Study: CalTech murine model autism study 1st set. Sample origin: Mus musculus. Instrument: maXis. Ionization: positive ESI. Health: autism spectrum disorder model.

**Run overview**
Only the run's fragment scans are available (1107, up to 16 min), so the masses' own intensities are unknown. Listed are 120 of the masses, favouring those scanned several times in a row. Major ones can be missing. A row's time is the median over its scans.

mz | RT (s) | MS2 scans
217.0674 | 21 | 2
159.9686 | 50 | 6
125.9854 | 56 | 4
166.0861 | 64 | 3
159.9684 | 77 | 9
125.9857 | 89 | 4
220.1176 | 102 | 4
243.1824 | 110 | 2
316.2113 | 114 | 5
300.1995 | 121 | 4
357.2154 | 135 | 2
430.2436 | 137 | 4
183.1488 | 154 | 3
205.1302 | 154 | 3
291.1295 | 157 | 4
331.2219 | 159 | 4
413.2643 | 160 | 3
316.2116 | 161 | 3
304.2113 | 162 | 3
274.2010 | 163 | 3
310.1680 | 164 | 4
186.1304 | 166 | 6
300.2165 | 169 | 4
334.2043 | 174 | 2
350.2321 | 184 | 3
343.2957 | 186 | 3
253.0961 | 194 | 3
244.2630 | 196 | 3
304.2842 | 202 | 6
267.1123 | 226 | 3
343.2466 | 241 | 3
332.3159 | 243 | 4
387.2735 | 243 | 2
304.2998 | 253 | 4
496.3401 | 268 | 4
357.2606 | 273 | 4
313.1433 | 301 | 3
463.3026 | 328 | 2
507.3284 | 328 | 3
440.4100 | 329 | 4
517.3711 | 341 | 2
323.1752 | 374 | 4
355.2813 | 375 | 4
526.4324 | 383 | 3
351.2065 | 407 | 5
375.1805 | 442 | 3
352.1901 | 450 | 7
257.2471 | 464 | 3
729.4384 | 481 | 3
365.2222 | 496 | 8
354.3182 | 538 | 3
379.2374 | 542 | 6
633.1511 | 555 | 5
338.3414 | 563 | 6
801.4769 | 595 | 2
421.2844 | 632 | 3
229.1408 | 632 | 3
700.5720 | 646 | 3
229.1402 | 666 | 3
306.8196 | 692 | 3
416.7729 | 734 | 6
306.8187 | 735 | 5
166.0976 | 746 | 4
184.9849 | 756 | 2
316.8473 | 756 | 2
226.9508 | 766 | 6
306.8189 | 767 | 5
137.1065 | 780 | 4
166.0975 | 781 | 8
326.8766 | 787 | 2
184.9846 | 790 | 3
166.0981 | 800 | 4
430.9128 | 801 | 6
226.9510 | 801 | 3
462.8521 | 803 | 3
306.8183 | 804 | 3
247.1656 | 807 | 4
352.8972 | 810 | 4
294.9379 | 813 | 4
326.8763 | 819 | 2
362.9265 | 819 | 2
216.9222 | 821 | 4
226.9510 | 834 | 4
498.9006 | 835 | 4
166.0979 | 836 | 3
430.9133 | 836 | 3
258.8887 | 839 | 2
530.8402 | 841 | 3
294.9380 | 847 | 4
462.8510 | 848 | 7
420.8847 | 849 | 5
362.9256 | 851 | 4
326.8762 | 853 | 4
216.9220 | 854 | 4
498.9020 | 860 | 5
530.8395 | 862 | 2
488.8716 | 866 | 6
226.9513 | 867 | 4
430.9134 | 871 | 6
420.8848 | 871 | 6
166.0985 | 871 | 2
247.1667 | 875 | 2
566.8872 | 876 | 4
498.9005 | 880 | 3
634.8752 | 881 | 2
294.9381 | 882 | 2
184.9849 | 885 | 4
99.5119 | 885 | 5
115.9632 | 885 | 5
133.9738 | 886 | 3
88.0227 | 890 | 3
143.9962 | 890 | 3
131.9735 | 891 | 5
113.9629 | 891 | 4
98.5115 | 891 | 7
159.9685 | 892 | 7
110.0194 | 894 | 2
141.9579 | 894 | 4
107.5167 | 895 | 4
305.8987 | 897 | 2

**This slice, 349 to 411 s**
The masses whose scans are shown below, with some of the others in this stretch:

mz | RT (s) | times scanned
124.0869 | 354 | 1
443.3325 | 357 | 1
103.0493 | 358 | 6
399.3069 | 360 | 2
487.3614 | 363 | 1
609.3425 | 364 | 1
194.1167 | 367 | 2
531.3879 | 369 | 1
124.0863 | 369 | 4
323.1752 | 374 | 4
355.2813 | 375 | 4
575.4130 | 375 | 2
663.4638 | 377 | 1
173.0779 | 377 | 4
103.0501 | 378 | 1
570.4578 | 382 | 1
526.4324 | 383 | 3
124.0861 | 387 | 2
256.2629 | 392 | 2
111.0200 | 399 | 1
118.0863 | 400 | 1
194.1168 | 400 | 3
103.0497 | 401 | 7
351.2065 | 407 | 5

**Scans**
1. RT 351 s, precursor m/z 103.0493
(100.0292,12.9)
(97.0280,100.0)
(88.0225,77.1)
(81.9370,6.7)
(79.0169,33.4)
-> Ion formula probably C3H7N2O2+. This scan alone may not settle the call. Some main peaks are unassigned, so the spectrum may be mixed.

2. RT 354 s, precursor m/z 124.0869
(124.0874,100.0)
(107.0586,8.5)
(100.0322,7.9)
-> Ion formula C6H10N3+; adduct and structure open. This scan alone may not settle the call.

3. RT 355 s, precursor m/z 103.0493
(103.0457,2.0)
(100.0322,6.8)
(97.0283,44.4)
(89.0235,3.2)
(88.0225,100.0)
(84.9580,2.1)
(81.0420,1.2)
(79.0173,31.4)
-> Ion formula probably C3H7N2O2+. This scan alone may not settle the call. Some main peaks are unassigned, so the spectrum may be mixed.

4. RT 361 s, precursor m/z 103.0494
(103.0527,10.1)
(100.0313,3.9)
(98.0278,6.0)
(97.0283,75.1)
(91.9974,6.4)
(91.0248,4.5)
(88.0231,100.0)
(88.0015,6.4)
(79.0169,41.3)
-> Ion formula probably C3H7N2O2+. This scan alone may not settle the call. Some main peaks are unassigned, so the spectrum may be mixed.

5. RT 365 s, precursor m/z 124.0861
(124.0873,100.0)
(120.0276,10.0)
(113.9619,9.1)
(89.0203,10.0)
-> Ion formula probably C6H10N3+.

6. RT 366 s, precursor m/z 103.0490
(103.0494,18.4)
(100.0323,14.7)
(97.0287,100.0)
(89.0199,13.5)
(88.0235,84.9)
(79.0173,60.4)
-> No confident match or formula.

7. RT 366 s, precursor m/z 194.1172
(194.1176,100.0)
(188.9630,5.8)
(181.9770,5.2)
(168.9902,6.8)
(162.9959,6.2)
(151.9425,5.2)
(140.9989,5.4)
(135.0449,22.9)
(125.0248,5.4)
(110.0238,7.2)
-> Ion C11H16NO2+, likely [M+H]+ of C11H15NO2; structure open.

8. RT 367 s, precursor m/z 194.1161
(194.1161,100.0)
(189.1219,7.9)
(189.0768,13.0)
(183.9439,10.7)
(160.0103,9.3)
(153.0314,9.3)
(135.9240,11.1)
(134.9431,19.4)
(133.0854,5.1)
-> Ion formula probably C11H16NO2+. This scan alone may not settle the call.

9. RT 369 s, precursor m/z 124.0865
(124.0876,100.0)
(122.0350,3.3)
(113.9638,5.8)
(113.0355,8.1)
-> Ion C6H10N3+, likely [M+H]+ of C6H9N3; structure open.

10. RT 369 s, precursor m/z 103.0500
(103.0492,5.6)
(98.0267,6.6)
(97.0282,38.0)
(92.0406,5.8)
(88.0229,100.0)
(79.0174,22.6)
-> Ion formula probably C3H7N2O2+. This scan alone may not settle the call. Some main peaks are unassigned, so the spectrum may be mixed.

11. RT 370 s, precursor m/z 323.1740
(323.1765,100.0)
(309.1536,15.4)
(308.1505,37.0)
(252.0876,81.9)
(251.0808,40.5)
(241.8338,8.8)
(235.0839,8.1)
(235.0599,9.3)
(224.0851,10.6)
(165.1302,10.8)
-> Ion C20H23N2O2+, likely [M+H]+ of C20H22N2O2; structure open. Class: Anthracenes.
Ranked candidates for C20H22N2O2 [M+H]+:
- 1-(methylamino)-4-(pentylamino)anthracene-9,10-dione, CCCCCNc1ccc(NC)c2c1C(=O)c1ccccc1C2=O 38%
- something else 62%
Annotated peaks:
- 323.1765 precursor
- 308.1505 C19H20N2O2+•
- 252.0876 C15H12N2O2+•
- 251.0808 C15H11N2O2+ loss of C5H12
- 235.0839 C15H11N2O+ loss of C5H12O

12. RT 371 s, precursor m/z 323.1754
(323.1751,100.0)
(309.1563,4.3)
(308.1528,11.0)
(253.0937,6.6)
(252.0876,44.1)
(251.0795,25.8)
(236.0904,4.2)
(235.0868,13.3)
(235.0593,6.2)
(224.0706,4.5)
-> [M+H]+ of C20H22N2O2; a weak lead is 1-(methylamino)-4-(pentylamino)anthracene-9,10-dione, CCCCCNc1ccc(NC)c2c1C(=O)c1ccccc1C2=O or something close to it. Class: Anthracenes.
Ranked candidates for C20H22N2O2 [M+H]+:
- 1-(methylamino)-4-(pentylamino)anthracene-9,10-dione, CCCCCNc1ccc(NC)c2c1C(=O)c1ccccc1C2=O 17%
- something else 83%
Annotated peaks:
- 323.1751 precursor
- 308.1528 C19H20N2O2+•
- 252.0876 C15H12N2O2+•
- 251.0795 C15H11N2O2+ loss of C5H12
- 235.0868 C15H11N2O+ loss of C5H12O
- 224.0706 C14H10NO2+ loss of C6H13N

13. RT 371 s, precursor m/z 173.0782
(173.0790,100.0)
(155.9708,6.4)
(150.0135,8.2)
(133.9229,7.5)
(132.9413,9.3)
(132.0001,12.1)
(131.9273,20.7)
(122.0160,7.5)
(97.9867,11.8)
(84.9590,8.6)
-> Ion formula probably C6H14NaO4+. This spectrum alone may not be enough to confirm it.

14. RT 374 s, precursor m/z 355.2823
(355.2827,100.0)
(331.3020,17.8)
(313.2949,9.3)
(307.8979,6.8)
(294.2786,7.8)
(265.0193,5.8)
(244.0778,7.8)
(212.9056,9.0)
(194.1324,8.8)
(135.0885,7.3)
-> Ion formula probably C21H39O4+. This scan alone may not settle the call.

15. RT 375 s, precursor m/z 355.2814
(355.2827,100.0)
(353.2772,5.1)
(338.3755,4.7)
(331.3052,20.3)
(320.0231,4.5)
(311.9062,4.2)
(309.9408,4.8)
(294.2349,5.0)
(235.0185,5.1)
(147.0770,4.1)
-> Ion formula probably C21H39O4+. This scan alone may not settle the call.

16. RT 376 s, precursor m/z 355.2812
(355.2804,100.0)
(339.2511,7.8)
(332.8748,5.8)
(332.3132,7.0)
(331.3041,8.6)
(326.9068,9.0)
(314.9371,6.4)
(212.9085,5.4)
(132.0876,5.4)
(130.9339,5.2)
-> Ion formula probably C21H39O4+. This scan alone may not settle the call.

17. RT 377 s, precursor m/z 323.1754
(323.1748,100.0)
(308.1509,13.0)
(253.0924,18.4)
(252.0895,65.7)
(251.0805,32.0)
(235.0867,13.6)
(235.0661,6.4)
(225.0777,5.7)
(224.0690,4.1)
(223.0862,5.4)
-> [M+H]+ of C20H22N2O2; a weak lead is 1-(methylamino)-4-(pentylamino)anthracene-9,10-dione, CCCCCNc1ccc(NC)c2c1C(=O)c1ccccc1C2=O or something close to it. Class: Anthracenes.
Ranked candidates for C20H22N2O2 [M+H]+:
- 1-(methylamino)-4-(pentylamino)anthracene-9,10-dione, CCCCCNc1ccc(NC)c2c1C(=O)c1ccccc1C2=O 18%
- something else 82%
Annotated peaks:
- 323.1748 precursor
- 308.1509 C19H20N2O2+•
- 252.0895 C15H12N2O2+•
- 251.0805 C15H11N2O2+ loss of C5H12
- 235.0867 C15H11N2O+ loss of C5H12O
- 224.0690 C14H10NO2+ loss of C6H13N
- 223.0862 C14H11N2O+ loss of C6H12O

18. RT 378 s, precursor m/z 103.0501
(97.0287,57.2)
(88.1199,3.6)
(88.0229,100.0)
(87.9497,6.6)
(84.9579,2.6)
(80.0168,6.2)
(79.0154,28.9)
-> Ion formula probably C3H7N2O2+. This scan alone may not settle the call. Some main peaks are unassigned, so the spectrum may be mixed.

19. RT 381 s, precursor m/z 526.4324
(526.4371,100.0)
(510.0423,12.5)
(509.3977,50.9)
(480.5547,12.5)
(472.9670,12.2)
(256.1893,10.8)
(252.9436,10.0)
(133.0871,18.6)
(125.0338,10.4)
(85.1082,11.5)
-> No confident match or formula.

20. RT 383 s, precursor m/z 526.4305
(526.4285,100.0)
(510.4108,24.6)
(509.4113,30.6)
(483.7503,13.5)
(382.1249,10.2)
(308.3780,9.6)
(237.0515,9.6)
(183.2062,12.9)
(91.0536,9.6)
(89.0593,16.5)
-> Unassigned.

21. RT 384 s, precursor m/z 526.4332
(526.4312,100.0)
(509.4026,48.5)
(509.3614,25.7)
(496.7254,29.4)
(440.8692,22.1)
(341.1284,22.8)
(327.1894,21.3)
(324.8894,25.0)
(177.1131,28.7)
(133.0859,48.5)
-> No annotation.

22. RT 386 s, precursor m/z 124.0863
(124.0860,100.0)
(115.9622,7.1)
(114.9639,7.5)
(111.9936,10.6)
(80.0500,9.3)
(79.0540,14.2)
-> Ion C6H10N3+, likely [M+H]+ of C6H9N3; structure open.

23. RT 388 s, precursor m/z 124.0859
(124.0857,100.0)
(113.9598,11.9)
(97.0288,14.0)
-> Ion formula probably C6H10N3+. This scan alone may not settle the call.

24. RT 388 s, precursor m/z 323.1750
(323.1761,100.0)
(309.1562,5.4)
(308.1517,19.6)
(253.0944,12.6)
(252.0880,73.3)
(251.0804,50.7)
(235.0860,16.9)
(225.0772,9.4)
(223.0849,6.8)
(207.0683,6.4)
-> [M+H]+ of C20H22N2O2; a weak lead is 1-(methylamino)-4-(pentylamino)anthracene-9,10-dione, CCCCCNc1ccc(NC)c2c1C(=O)c1ccccc1C2=O or something close to it. Class: Anthracenes.
Ranked candidates for C20H22N2O2 [M+H]+:
- 1-(methylamino)-4-(pentylamino)anthracene-9,10-dione, CCCCCNc1ccc(NC)c2c1C(=O)c1ccccc1C2=O 18%
- something else 82%
Annotated peaks:
- 323.1761 precursor
- 308.1517 C19H20N2O2+•
- 253.0944 C15H13N2O2+ loss of C5H10
- 252.0880 C15H12N2O2+•
- 251.0804 C15H11N2O2+ loss of C5H12
- 235.0860 C15H11N2O+ loss of C5H12O
- 225.0772 C14H11NO2+•
- 223.0849 C14H11N2O+ loss of C6H12O

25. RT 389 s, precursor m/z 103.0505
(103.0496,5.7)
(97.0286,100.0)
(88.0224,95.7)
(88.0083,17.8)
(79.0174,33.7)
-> Ion formula probably C3H7N2O2+. This scan alone may not settle the call. Some main peaks are unassigned, so the spectrum may be mixed.

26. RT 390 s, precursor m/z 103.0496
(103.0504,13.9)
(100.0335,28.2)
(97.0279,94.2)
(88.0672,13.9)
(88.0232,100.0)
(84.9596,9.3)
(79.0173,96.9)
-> Ion formula probably C3H7N2O2+. This scan alone may not settle the call. Some main peaks are unassigned, so the spectrum may be mixed.

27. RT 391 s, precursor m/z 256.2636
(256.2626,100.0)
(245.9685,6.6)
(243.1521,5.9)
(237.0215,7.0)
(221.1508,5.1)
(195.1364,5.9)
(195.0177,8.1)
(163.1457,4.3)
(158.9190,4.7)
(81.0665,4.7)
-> Ion formula probably C16H34NO+. This scan alone may not settle the call.

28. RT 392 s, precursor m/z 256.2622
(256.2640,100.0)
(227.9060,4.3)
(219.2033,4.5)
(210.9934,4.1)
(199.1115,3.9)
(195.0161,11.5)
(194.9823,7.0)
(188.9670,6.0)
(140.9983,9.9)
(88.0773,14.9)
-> Ion formula probably C16H34NO+. This scan alone may not settle the call.

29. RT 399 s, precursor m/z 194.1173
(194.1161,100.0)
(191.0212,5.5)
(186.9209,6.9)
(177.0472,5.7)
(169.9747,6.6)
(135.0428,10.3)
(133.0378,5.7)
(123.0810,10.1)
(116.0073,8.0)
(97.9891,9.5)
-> Ion formula probably C11H16NO2+.

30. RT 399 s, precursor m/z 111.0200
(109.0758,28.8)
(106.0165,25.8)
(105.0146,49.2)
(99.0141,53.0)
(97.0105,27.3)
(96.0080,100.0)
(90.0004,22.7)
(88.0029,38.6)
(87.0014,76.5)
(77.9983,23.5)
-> Not annotated.

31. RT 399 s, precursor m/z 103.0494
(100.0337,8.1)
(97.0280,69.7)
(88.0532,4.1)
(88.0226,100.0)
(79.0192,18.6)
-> Ion formula probably C3H7N2O2+. This scan alone may not settle the call. Some main peaks are unassigned, so the spectrum may be mixed.

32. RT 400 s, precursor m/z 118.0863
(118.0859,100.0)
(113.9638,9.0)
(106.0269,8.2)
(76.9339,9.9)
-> Ion formula C5H12NO2+; adduct and structure open.

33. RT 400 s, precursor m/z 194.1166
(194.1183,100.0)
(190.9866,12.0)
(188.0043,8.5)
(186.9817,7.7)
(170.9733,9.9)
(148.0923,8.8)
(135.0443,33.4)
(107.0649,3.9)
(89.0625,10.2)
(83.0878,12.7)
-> Ion formula probably C11H16NO2+.

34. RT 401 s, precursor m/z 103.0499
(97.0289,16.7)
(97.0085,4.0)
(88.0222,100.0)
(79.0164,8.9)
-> Ion formula probably C3H7N2O2+. This scan alone may not settle the call. Some main peaks are unassigned, so the spectrum may be mixed.

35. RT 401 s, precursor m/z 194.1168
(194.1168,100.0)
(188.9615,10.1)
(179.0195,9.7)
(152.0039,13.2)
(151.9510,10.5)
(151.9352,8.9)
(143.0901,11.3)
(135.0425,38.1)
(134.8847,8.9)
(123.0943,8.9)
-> Ion formula probably C11H16NO2+.

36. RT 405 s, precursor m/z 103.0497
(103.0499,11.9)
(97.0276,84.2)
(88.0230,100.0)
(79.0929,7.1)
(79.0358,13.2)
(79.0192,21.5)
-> Ion formula probably C3H7N2O2+. This scan alone may not settle the call. Some main peaks are unassigned, so the spectrum may be mixed.

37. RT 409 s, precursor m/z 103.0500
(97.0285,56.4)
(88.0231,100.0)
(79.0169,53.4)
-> Ion formula probably C3H7N2O2+. This scan alone may not settle the call. Some main peaks are unassigned, so the spectrum may be mixed.

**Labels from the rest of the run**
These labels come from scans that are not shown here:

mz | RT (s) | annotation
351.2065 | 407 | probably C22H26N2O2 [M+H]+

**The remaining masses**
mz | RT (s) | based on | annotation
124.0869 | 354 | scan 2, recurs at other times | probably C6H10N3+ (perhaps background, or a peak's tail)
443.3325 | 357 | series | probably an ethoxylated polymer, one of a series with steps of C2H4O
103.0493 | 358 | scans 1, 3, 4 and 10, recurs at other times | tentatively C3H7N2O2+ (the spectrum may be mixed) (perhaps background, or a peak's tail)
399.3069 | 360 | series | probably an ethoxylated polymer, one of a series with steps of C2H4O
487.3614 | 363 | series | probably an ethoxylated polymer, one of a series with steps of C2H4O
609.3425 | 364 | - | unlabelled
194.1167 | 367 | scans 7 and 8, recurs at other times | probably C11H15NO2 [M+H]+ (perhaps background, or a peak's tail)
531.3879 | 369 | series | probably an ethoxylated polymer, one of a series with steps of C2H4O
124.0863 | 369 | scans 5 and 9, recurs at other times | probably C6H9N3 [M+H]+ (perhaps background, or a peak's tail)
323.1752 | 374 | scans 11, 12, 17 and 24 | tentatively 1-(methylamino)-4-(pentylamino)anthracene-9,10-dione or an isomer, C20H22N2O2 [M+H]+
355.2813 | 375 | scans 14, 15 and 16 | tentatively C21H39O4+, in a PEG-type series, so probably a contaminant
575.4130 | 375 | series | probably an ethoxylated polymer, one of a series with steps of C2H4O
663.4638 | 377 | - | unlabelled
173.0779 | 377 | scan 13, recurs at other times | tentatively C6H14NaO4+ (perhaps background, or a peak's tail)
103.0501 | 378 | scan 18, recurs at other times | tentatively C3H7N2O2+ (the spectrum may be mixed) (perhaps background, or a peak's tail)
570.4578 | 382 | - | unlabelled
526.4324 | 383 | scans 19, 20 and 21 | unlabelled
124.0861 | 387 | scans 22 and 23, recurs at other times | probably C6H9N3 [M+H]+ (perhaps background, or a peak's tail)
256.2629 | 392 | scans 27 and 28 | tentatively C16H34NO+
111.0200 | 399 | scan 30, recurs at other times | unlabelled (perhaps background, or a peak's tail)
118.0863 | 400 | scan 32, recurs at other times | probably C5H12NO2+ (perhaps background, or a peak's tail)
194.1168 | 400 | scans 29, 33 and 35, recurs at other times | tentatively C11H16NO2+ (perhaps background, or a peak's tail)
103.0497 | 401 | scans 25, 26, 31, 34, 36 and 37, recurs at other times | tentatively C3H7N2O2+ (the spectrum may be mixed) (perhaps background, or a peak's tail)